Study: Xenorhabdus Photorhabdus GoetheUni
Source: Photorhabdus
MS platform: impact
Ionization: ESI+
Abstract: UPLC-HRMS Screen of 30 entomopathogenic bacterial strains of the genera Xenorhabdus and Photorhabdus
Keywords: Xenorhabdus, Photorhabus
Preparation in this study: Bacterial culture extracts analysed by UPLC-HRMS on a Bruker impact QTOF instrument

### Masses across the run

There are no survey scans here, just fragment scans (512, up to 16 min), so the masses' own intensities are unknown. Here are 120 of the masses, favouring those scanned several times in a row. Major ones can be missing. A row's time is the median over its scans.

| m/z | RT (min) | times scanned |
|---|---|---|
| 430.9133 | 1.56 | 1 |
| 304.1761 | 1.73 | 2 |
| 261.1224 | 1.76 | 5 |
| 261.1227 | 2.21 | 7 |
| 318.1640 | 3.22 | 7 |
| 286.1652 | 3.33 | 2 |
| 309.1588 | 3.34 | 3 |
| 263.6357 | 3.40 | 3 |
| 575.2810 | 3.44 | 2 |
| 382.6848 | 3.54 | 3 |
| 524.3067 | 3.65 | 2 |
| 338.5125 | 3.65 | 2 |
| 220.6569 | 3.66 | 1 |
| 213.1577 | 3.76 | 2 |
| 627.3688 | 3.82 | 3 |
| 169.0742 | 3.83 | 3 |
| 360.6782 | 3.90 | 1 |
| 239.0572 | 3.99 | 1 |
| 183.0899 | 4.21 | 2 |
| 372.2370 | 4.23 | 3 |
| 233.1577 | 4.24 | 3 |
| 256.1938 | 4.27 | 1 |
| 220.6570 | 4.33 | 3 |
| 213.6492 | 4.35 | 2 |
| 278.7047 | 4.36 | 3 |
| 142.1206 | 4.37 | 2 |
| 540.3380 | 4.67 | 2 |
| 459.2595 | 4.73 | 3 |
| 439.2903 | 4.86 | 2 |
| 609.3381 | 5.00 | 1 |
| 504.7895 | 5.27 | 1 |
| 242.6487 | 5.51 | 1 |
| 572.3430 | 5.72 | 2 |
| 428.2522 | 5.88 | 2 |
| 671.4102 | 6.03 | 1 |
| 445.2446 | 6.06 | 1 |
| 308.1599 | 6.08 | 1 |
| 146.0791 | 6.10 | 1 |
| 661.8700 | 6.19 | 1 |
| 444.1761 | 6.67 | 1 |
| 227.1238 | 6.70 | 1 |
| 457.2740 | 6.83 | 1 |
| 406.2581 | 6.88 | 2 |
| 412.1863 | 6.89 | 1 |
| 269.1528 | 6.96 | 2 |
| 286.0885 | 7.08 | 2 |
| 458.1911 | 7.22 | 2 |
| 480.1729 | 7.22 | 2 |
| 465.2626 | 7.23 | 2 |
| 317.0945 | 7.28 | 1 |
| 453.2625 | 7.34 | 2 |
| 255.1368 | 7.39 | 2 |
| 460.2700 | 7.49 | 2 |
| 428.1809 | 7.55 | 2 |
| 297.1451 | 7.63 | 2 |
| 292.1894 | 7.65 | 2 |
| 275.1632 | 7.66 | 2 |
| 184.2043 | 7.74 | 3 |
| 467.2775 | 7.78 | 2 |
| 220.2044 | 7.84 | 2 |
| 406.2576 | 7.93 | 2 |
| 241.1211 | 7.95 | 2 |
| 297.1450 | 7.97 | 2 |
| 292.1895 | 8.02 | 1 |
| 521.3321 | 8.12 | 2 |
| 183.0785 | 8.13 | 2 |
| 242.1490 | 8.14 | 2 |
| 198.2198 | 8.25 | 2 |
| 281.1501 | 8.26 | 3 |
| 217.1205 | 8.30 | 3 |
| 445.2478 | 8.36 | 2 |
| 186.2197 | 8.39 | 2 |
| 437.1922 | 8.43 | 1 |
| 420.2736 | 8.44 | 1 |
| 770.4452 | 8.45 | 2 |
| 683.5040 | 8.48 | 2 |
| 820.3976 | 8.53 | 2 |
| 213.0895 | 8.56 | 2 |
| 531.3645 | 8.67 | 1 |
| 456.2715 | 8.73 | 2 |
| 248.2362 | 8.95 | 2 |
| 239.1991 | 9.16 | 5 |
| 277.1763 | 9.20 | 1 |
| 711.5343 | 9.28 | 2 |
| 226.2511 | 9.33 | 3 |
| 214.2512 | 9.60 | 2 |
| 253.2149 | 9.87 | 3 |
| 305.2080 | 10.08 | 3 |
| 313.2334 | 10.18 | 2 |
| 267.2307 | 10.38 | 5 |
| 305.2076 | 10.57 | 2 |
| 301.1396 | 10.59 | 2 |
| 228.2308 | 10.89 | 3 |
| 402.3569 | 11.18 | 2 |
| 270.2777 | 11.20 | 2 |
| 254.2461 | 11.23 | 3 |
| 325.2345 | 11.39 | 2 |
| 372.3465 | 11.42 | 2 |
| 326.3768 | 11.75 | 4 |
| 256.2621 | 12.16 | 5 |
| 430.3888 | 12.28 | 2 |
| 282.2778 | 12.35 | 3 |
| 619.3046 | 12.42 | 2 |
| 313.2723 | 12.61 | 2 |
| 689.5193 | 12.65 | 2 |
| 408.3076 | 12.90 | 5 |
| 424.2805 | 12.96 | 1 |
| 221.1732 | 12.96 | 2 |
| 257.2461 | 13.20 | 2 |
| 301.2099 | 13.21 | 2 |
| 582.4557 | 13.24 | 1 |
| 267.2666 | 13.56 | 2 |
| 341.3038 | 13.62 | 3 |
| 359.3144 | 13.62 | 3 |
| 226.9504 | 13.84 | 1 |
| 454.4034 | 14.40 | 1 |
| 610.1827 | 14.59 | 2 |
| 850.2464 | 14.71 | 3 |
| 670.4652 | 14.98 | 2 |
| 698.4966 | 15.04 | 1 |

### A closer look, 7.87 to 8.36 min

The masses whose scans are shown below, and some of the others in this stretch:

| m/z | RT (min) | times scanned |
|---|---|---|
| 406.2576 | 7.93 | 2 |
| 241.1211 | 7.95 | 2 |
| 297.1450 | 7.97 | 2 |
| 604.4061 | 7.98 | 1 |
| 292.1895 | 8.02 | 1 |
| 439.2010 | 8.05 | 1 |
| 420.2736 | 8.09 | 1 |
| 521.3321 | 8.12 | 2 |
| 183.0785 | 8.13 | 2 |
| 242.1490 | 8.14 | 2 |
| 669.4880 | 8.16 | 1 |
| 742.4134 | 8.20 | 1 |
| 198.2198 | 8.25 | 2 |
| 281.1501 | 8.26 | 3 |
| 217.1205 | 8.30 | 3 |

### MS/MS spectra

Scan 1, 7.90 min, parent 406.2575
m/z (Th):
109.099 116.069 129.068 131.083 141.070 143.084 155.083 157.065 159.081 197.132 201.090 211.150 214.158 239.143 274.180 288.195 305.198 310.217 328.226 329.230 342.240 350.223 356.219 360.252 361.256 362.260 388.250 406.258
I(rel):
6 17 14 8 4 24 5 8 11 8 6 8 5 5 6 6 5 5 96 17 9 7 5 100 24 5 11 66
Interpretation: Likely formula C23H35NO5 ([M+H]+, ion C23H36NO5+).
Peak formulas, by exact mass:
m/z 406.258 C23H36NO5+ (precursor)
m/z 360.252 C22H34NO3+
m/z 356.219 C22H30NO3+
m/z 342.240 C22H32NO2+
m/z 328.226 C21H30NO2+
m/z 310.217 C21H28NO+
m/z 288.195 C18H26NO2+
m/z 274.180 C17H24NO2+
m/z 214.158 C15H20N+
m/z 201.090 C13H13O2+
m/z 197.132 C15H17+
m/z 157.065 C11H9O+
m/z 155.083 C12H11+
m/z 143.084 C11H11+
m/z 141.070 C11H9+
m/z 131.083 C10H11+
m/z 129.068 C10H9+
m/z 116.069 C5H10NO2+
m/z 109.099 C8H13+

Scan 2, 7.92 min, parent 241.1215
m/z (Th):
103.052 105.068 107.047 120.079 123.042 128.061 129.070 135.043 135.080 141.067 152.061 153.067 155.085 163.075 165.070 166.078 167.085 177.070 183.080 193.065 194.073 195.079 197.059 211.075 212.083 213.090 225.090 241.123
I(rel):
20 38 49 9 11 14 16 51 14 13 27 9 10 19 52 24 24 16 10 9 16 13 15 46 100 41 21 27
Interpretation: Precursor ion composition C16H17O2+; no structure assigned.
Peak formulas, by exact mass:
m/z 225.090 C15H13O2+
m/z 213.090 C14H13O2+
m/z 211.075 C14H11O2+
m/z 197.059 C13H9O2+
m/z 195.079 C14H11O+
m/z 193.065 C14H9O+
m/z 183.080 C13H11O+
m/z 177.070 C14H9+
m/z 167.085 C13H11+
m/z 165.070 C13H9+
m/z 163.075 C10H11O2+
m/z 155.085 C12H11+
m/z 153.067 C12H9+
m/z 141.067 C11H9+
m/z 135.080 C9H11O+
m/z 135.043 C8H7O2+
m/z 129.070 C10H9+
m/z 123.042 C7H7O2+
m/z 107.047 C7H7O+
m/z 105.068 C8H9+
m/z 103.052 C8H7+

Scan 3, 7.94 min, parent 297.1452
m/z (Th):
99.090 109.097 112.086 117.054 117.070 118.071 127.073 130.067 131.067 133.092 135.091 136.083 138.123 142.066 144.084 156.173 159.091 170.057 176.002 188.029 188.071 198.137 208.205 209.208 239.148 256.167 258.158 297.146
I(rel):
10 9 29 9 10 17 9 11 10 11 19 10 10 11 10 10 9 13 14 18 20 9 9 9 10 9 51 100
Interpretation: Best ion formula, uncertain: C17H22NaO3+. Another ion of the same compound would help confirm this.

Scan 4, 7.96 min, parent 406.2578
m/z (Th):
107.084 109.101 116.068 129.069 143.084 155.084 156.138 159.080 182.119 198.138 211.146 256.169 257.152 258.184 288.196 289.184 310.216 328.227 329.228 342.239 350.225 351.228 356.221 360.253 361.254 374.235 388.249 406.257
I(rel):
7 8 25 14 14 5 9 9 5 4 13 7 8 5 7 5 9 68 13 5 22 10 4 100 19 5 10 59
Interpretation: Likely formula C23H35NO5 ([M+H]+, ion C23H36NO5+).
Peak formulas, by exact mass:
m/z 406.257 C23H36NO5+ (precursor)
m/z 360.253 C22H34NO3+
m/z 356.221 C22H30NO3+
m/z 350.225 C20H32NO4+
m/z 342.239 C22H32NO2+
m/z 328.227 C21H30NO2+
m/z 310.216 C21H28NO+
m/z 288.196 C18H26NO2+
m/z 258.184 C17H24NO+
m/z 257.152 C17H21O2+
m/z 256.169 C17H22NO+
m/z 211.146 C16H19+
m/z 159.080 C11H11O+
m/z 156.138 C9H18NO+
m/z 155.084 C12H11+
m/z 143.084 C11H11+
m/z 129.069 C10H9+
m/z 116.068 C5H10NO2+
m/z 109.101 C8H13+
m/z 107.084 C8H11+

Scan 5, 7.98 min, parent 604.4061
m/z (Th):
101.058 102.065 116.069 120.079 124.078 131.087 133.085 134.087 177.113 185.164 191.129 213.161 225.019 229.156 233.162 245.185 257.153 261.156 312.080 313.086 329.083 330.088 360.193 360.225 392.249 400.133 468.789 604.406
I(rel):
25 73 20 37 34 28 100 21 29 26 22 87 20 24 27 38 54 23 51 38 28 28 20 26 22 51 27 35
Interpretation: Likely formula C32H53N5O6 ([M+H]+, ion C32H54N5O6+). A better scan would help confirm this.
Peak formulas, by exact mass:
m/z 604.406 C32H54N5O6+ (precursor)
m/z 360.225 C20H30N3O3+
m/z 257.153 C17H21O2+
m/z 233.162 C14H21N2O+
m/z 229.156 C16H21O+
m/z 213.161 C16H21+
m/z 185.164 C10H21N2O+
m/z 120.079 C8H10N+
m/z 116.069 C5H10NO2+
m/z 102.065 C3H8N3O+
m/z 101.058 C5H9O2+

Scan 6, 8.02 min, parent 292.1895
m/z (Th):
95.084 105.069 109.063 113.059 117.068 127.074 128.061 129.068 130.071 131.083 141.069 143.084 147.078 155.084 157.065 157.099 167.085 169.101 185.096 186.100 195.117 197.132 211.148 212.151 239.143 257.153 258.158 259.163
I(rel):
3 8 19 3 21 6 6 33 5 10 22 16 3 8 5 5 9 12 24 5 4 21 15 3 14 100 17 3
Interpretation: Likely formula C17H22O3 ([M+NH4]+, ion C17H26NO3+).
Peak formulas, by exact mass:
m/z 257.153 C17H21O2+
m/z 239.143 C17H19O+
m/z 211.148 C16H19+
m/z 197.132 C15H17+
m/z 157.099 C12H13+
m/z 157.065 C11H9O+
m/z 155.084 C12H11+
m/z 143.084 C11H11+
m/z 141.069 C11H9+
m/z 131.083 C10H11+
m/z 129.068 C10H9+
m/z 127.074 C7H11O2+
m/z 117.068 C9H9+
m/z 109.063 C7H9O+
m/z 105.069 C8H9+

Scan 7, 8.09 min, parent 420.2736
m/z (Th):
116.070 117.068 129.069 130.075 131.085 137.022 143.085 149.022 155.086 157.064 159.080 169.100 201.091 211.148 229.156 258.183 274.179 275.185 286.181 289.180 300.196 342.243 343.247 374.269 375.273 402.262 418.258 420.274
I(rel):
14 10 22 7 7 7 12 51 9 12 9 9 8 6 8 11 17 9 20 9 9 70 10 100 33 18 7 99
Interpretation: Best ion formula, uncertain: C24H38NO5+.
Peak formulas, by exact mass:
m/z 420.274 C24H38NO5+ (precursor)
m/z 402.262 C24H36NO4+
m/z 374.269 C23H36NO3+
m/z 342.243 C22H32NO2+
m/z 300.196 C19H26NO2+
m/z 274.179 C17H24NO2+
m/z 258.183 C17H24NO+
m/z 229.156 C16H21O+
m/z 211.148 C16H19+
m/z 201.091 C13H13O2+
m/z 169.100 C13H13+
m/z 159.080 C11H11O+
m/z 157.064 C11H9O+
m/z 155.086 C12H11+
m/z 149.022 C8H5O3+
m/z 143.085 C11H11+
m/z 137.022 C7H5O3+
m/z 131.085 C10H11+
m/z 129.069 C10H9+
m/z 117.068 C9H9+
m/z 116.070 C5H10NO2+

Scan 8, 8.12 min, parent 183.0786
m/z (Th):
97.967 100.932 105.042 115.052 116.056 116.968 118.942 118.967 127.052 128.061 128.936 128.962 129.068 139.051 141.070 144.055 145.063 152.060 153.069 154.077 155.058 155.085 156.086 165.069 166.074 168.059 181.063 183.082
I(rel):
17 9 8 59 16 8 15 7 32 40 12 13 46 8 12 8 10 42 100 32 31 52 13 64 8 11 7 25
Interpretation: Composition C13H11O+; not identified further.
Peak formulas, by exact mass:
m/z 165.069 C13H9+
m/z 155.085 C12H11+
m/z 153.069 C12H9+
m/z 145.063 C10H9O+
m/z 129.068 C10H9+
m/z 127.052 C10H7+
m/z 115.052 C9H7+

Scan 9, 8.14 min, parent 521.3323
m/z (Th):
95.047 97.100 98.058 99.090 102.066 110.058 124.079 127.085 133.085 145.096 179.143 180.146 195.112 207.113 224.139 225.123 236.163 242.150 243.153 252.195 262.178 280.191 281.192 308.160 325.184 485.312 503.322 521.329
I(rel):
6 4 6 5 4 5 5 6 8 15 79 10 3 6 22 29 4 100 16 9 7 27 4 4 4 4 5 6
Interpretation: C27H44N4O6, seen as [M+H]+: *N=C(C(=O)NC1CC(O)CCNC(=O)C=CC(C)NC1=O)C(C)O with * = one 12:1 acyl chain.
Peak formulas, by exact mass:
m/z 521.329 C27H45N4O6+ (precursor)
m/z 503.322 C27H43N4O5+
m/z 485.312 C27H41N4O4+
m/z 325.184 C15H25N4O4+
m/z 308.160 C15H22N3O4+
m/z 262.178 C16H24NO2+
m/z 252.195 C15H26NO2+
m/z 236.163 C14H22NO2+
m/z 195.112 C10H15N2O2+
m/z 179.143 C12H19O+
m/z 145.096 C6H13N2O2+
m/z 127.085 C6H11N2O+
m/z 99.090 C5H11N2+
m/z 98.058 C5H8NO+
m/z 97.100 C7H13+

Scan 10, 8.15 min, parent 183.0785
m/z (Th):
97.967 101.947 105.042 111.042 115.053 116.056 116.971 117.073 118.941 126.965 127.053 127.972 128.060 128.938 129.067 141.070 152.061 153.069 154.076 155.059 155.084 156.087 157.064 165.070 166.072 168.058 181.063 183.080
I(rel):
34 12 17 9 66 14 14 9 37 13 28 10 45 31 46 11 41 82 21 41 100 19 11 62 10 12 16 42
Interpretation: Composition C13H11O+; not identified further.
Peak formulas, by exact mass:
m/z 183.080 C13H11O+ (precursor)
m/z 165.070 C13H9+
m/z 157.064 C11H9O+
m/z 155.084 C12H11+
m/z 153.069 C12H9+
m/z 141.070 C11H9+
m/z 129.067 C10H9+
m/z 127.053 C10H7+
m/z 115.053 C9H7+

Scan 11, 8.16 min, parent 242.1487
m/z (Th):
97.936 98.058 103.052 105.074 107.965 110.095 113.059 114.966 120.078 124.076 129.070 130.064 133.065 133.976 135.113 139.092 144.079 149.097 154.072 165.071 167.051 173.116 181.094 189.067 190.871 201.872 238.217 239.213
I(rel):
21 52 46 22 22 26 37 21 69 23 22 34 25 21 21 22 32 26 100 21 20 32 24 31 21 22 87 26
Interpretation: Low-mass fragments fit 124.076 C7H10NO+.

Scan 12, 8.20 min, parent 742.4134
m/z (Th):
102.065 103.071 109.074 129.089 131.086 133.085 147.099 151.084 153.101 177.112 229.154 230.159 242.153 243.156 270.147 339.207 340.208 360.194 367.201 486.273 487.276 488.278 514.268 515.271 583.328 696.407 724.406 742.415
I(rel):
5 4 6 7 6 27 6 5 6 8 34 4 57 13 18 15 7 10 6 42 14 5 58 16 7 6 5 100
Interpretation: Tentative formulas, best first: C36H60N3O13+ 0.10. Precursor loses CH2O2 to 696.407.

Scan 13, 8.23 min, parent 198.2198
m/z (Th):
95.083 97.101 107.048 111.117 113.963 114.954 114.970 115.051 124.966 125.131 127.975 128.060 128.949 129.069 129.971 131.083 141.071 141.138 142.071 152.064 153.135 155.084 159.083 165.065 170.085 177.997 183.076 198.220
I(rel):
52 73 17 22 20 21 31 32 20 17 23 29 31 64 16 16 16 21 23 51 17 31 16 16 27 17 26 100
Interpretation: Composition C13H28N+; not identified further. A better scan would help confirm this. Much of the strong signal is not assigned to this ion.

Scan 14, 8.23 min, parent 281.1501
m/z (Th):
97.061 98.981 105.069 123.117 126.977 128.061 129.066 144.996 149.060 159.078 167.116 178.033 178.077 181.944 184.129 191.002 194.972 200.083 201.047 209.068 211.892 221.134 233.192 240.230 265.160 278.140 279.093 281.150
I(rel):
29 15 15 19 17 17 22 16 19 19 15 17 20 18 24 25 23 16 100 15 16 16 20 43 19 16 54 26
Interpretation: Low-mass fragments fit 123.117 C9H15+, 105.069 C8H9+.

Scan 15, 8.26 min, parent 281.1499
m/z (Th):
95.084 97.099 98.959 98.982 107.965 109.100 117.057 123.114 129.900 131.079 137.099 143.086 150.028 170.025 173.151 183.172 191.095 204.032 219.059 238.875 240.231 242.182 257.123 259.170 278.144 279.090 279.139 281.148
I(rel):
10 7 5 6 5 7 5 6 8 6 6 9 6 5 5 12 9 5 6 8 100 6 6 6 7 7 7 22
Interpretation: Precursor loses H3PO4 to 183.172. Low-mass fragments fit 131.079 C5H11N2O2+, 97.099 C7H13+.

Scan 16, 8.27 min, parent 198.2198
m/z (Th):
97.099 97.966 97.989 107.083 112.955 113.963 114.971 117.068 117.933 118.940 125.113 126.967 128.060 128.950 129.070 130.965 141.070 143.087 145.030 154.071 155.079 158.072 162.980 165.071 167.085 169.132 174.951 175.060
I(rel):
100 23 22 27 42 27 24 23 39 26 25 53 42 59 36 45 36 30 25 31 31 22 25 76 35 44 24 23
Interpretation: Composition C13H28N+; not identified further. A better scan would help confirm this. Much of the strong signal is not assigned to this ion.

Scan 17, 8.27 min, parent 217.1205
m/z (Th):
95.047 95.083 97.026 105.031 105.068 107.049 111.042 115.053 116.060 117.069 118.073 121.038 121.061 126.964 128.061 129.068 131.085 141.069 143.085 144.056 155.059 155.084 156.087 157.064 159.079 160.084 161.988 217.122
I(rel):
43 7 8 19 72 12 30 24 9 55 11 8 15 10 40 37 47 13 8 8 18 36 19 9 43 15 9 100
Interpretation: Composition C14H17O2+; not identified further.
Peak formulas, by exact mass:
m/z 217.122 C14H17O2+ (precursor)
m/z 159.079 C11H11O+
m/z 157.064 C11H9O+
m/z 155.084 C12H11+
m/z 143.085 C11H11+
m/z 141.069 C11H9+
m/z 131.085 C10H11+
m/z 129.068 C10H9+
m/z 117.069 C9H9+
m/z 115.053 C9H7+
m/z 111.042 C6H7O2+
m/z 107.049 C7H7O+
m/z 105.068 C8H9+
m/z 105.031 C7H5O+
m/z 97.026 C5H5O2+
m/z 95.047 C6H7O+

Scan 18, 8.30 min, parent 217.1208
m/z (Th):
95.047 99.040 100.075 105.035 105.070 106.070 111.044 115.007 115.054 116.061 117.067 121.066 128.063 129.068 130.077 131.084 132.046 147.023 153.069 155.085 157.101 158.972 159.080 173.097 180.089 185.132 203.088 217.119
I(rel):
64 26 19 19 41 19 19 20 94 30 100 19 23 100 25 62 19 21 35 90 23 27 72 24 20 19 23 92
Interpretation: Best ion formula, uncertain: C14H17O2+.
Chance of each structure for C14H16O2 [M+H]+:
Acylfulvene, CC1=CC2=C(C)C3(CC3)C(C)(O)C(=O)C2=C1: 14%
C=C1CC=CC2(C)CC3OC(=O)C=C3CC12: 5%
not listed: 81%
Peak formulas, by exact mass:
m/z 217.119 C14H17O2+ (precursor)
m/z 159.080 C11H11O+
m/z 157.101 C12H13+
m/z 155.085 C12H11+
m/z 153.069 C12H9+
m/z 131.084 C10H11+
m/z 129.068 C10H9+
m/z 117.067 C9H9+
m/z 115.054 C9H7+
m/z 111.044 C6H7O2+
m/z 105.070 C8H9+
m/z 95.047 C6H7O+

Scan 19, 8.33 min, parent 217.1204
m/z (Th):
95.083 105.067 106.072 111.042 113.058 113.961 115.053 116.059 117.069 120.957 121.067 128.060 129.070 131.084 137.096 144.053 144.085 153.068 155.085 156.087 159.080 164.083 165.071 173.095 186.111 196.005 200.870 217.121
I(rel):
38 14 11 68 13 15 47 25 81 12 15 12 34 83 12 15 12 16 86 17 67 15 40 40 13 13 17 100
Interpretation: Best ion formula, uncertain: C14H17O2+.
Chance of each structure for C14H16O2 [M+H]+:
Acylfulvene, CC1=CC2=C(C)C3(CC3)C(C)(O)C(=O)C2=C1: 21%
C=C1CC=CC2(C)CC3OC(=O)C=C3CC12: 10%
C=C1C(=O)OC2C1C=C(C)C1CCC(=C)C12: 4%
not listed: 65%
Peak formulas, by exact mass:
m/z 217.121 C14H17O2+ (precursor)
m/z 173.095 C12H13O+
m/z 159.080 C11H11O+
m/z 155.085 C12H11+
m/z 153.068 C12H9+
m/z 137.096 C9H13O+
m/z 131.084 C10H11+
m/z 129.070 C10H9+
m/z 117.069 C9H9+
m/z 115.053 C9H7+
m/z 113.058 C6H9O2+
m/z 111.042 C6H7O2+
m/z 105.067 C8H9+
m/z 95.083 C7H11+

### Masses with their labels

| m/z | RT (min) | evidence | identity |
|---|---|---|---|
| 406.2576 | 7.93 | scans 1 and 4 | probably C23H35NO5 [M+H]+ |
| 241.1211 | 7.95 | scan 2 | C16H17O2+ |
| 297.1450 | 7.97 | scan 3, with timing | probably [M+Na]+ of the molecule that gives 292.1895 (C17H22O3) |
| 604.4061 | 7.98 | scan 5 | probably C32H53N5O6 [M+H]+ |
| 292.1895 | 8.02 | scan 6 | probably C17H22O3 [M+NH4]+ |
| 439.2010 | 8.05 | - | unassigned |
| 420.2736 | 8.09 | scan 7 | tentatively C24H38NO5+ |
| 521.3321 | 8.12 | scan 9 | probably C27H44N4O6 [M+H]+ |
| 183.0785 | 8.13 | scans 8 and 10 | C13H11O+ |
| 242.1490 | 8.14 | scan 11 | unassigned |
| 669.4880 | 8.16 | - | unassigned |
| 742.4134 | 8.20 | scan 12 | unassigned |
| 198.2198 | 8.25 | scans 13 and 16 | probably C13H28N+ (the spectrum may be mixed) |
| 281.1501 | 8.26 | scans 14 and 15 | unassigned |
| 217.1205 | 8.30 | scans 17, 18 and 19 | C14H17O2+ |

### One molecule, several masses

- At 8.02 min, 2 masses probably come from one molecule, C17H22O3: 292.1895 [M+NH4]+ and 297.1450 [M+Na]+.